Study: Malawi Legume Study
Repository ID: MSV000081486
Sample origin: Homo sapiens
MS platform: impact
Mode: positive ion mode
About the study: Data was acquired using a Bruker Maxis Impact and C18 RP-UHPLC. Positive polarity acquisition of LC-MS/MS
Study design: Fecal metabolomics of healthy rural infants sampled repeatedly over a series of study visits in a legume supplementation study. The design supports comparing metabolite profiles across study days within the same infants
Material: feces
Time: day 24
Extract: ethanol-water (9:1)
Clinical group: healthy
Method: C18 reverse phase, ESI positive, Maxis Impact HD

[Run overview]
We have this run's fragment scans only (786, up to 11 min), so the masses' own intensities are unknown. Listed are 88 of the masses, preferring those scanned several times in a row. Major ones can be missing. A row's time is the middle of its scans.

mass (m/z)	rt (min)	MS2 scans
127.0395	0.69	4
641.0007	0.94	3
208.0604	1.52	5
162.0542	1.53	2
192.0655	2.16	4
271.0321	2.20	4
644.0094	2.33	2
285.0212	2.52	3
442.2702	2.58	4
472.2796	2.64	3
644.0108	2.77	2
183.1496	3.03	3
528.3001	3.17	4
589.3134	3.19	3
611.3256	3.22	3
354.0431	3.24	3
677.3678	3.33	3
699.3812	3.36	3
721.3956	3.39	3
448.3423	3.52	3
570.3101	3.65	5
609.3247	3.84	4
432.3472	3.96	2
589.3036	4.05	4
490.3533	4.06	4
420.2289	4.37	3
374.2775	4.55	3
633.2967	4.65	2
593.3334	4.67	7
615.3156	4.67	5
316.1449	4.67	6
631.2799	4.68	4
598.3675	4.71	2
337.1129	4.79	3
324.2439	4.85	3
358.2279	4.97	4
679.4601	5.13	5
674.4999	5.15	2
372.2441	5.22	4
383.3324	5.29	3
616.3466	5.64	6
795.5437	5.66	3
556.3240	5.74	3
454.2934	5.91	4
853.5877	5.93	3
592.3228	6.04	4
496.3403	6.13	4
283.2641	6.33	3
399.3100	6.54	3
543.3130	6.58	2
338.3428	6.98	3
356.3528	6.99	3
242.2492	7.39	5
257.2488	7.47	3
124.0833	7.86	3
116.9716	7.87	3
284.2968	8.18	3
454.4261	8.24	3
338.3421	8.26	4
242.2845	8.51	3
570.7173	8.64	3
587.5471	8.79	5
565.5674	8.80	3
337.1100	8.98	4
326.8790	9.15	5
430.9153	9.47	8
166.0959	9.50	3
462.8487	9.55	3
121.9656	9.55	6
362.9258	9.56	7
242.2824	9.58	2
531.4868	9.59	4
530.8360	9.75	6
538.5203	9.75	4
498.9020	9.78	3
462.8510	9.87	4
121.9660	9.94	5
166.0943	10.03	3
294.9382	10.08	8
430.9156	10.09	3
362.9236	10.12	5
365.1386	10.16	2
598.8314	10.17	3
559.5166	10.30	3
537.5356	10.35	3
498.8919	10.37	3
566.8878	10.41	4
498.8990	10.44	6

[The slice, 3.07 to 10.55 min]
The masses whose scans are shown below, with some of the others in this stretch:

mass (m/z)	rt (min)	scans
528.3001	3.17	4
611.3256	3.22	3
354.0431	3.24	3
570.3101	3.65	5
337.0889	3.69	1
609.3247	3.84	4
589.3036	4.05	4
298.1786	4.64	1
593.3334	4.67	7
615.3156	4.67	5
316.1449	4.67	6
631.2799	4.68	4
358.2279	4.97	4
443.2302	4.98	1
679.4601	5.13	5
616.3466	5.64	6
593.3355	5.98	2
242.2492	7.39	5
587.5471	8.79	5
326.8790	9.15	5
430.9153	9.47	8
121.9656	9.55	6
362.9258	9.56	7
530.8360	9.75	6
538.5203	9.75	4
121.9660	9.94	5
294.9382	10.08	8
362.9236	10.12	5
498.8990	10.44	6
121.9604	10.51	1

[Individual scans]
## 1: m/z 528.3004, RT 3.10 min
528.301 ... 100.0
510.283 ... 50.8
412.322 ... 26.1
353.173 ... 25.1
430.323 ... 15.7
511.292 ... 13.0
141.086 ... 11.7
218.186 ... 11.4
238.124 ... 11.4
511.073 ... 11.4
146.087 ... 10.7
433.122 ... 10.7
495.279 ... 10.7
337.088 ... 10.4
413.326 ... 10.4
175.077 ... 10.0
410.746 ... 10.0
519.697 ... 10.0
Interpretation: Best ion formula, uncertain: C27H46NO7S+. A better scan would help confirm this.

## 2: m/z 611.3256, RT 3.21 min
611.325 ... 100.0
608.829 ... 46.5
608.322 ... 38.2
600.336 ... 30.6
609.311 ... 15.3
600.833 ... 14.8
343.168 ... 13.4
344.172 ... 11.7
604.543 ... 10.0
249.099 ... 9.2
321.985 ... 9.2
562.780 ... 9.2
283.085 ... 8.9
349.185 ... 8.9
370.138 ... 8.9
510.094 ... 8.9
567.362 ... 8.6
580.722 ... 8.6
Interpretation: Formula: undetermined. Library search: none.

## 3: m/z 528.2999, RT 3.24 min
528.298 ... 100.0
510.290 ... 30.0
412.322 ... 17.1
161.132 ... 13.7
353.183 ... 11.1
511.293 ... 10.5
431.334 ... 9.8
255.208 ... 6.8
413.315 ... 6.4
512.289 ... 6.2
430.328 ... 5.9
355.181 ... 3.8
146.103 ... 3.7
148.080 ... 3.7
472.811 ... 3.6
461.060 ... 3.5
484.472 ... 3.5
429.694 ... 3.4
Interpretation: Best ion formula, uncertain: C27H46NO7S+.
Annotated peaks: 148.080 = C6H14NOS+; 161.132 = C12H17+; 412.322 = C24H46NO2S+; 510.290 = C27H44NO6S+ loss of H2O; 528.298 = precursor

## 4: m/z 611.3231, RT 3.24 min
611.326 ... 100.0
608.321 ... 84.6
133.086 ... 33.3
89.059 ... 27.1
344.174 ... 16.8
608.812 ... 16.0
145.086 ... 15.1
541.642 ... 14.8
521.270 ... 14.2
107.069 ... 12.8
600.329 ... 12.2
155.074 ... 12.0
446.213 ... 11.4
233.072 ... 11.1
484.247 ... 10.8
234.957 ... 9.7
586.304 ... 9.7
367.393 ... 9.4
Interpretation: Small ions: 107.069 C4H11O3+, 89.059 C4H9O2+. Formula: undetermined. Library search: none.

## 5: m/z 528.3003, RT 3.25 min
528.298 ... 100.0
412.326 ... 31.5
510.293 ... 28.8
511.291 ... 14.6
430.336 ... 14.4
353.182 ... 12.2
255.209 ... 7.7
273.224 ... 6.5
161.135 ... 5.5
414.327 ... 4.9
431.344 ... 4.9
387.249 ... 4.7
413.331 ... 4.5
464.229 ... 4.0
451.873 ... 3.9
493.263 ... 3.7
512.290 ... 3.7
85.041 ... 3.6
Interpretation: Best ion formula, uncertain: C27H46NO7S+.
Annotated peaks: 161.135 = C9H21S+; 412.326 = C24H46NO2S+; 493.263 = C27H41O6S+ loss of H2O + NH3; 510.293 = C27H44NO6S+ loss of H2O; 528.298 = precursor

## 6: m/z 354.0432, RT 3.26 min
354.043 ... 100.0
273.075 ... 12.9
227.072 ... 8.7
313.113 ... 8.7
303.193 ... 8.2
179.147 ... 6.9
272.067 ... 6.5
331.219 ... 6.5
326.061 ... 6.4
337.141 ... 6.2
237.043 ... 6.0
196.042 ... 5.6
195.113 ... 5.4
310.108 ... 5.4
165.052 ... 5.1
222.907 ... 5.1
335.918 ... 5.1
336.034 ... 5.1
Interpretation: Best ion formula, uncertain: C18H12NO5S+.

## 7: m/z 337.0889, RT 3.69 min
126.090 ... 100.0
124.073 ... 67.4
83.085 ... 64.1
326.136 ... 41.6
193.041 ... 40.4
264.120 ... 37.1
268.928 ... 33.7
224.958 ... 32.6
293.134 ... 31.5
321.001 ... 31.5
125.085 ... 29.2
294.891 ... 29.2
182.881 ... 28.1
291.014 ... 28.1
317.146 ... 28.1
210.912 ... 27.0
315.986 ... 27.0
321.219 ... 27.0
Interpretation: Small ions: 83.085 C6H11+. Formula: undetermined. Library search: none.

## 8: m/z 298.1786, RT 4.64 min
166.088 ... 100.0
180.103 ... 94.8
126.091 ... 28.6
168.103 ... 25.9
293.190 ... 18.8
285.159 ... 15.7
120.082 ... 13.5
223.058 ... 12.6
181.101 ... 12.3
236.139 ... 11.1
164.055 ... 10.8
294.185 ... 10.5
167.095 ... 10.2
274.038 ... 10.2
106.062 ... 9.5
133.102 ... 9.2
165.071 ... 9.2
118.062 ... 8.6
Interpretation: Small ions: 166.088 C9H12NO2+, 133.102 C10H13+, 120.082 C8H10N+. Formula candidates: C19H24NO2+, score 0.45. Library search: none.

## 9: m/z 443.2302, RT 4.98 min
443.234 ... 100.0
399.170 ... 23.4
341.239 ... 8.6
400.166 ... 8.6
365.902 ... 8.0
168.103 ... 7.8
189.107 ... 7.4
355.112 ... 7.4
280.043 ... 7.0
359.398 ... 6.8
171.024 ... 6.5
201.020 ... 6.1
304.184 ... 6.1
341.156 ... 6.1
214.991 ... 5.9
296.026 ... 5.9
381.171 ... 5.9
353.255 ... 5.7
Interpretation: The ion is C28H31N2O3+. A better scan would help confirm this.

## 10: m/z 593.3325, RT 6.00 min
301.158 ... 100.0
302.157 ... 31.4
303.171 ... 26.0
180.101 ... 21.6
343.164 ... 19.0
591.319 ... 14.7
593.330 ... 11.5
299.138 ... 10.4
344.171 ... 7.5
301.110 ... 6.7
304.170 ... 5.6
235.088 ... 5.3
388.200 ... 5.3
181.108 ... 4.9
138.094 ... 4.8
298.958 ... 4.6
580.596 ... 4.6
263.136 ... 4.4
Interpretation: Ion C33H45N4O6+, likely [M+H]+ of C33H44N4O6; structure open. Likely class: Tetrapyrroles and derivatives.
Ranked candidates for C33H44N4O6 [M+H]+: 33% Urobilinogen, CCC1=C(C)C(Cc2[nH]c(Cc3[nH]c(CC4NC(=O)C(C)=C4CC)c(C)c3CCC(=O)O)c(CCC(=O)O)c2C)NC1=O; 8% CCC1=C(C)C(Cc2[nH]c(Cc3[nH]c(C=C4NC(O)C(C)C4CC)c(C)c3CCC(=O)O)c(CCC(=O)O)c2C)=NC1=O; 5% CCC1=C(C)C(Cc2[nH]c(Cc3[nH]c(CC4NC(=O)C(C)C4CC)c(C)c3CCC(=O)O)c(CCC(=O)O)c2C)=NC1=O; 4% CCC1=C(C)C(Cc2[nH]c(Cc3[nH]c(C=C4NC(=O)C(C)C4CC)c(C)c3CCC(O)O)c(CCC(=O)O)c2C)=NC1=O; 4% CCC1=C(C)C(=Cc2[nH]c(Cc3[nH]c(CC4NC(=O)C(C)C4CC)c(C)c3CCC(=O)O)c(CCC(=O)O)c2C)NC1=O; 46% none of these
Annotated peaks: 235.088 = C15H11N2O+; 263.136 = C9H19N4O5+; 299.138 = C17H19N2O3+; 301.158 = C22H21O+; 303.171 = C17H23N2O3+; 304.170 = C21H22NO+; 343.164 = C19H23N2O4+; 593.330 = precursor

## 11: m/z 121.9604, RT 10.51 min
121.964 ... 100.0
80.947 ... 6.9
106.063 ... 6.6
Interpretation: Likely inorganic or metal-containing ion. A better scan would help confirm this.

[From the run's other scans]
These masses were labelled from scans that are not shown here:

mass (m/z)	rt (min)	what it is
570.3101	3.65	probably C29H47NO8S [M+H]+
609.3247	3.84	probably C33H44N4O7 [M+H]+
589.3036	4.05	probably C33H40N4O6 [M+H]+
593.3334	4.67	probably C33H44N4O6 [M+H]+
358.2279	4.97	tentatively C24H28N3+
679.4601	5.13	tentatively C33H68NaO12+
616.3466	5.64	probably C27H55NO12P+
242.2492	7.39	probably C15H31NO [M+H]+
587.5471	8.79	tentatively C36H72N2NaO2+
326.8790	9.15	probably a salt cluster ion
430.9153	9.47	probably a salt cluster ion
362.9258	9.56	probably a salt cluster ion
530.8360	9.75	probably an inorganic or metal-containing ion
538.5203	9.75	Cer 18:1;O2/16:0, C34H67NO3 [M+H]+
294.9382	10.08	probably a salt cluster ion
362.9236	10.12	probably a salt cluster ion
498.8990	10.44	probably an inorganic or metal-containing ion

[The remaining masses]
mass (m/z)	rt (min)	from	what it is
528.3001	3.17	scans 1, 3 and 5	tentatively C27H46NO7S+
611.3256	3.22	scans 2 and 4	unknown
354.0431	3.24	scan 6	tentatively C18H12NO5S+
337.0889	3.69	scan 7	unknown
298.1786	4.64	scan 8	unknown
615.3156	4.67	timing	probably [M+Na]+ of the molecule that gives 593.3334 (C33H44N4O6)
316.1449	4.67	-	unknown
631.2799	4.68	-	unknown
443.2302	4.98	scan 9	probably C28H31N2O3+
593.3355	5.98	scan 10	probably C33H44N4O6 [M+H]+
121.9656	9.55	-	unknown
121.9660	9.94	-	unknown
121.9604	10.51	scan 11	probably an inorganic or metal-containing ion

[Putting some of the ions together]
- At 4.67 min, 2 masses probably come from one molecule, C33H44N4O6: 593.3334 [M+H]+ and 615.3156 [M+Na]+.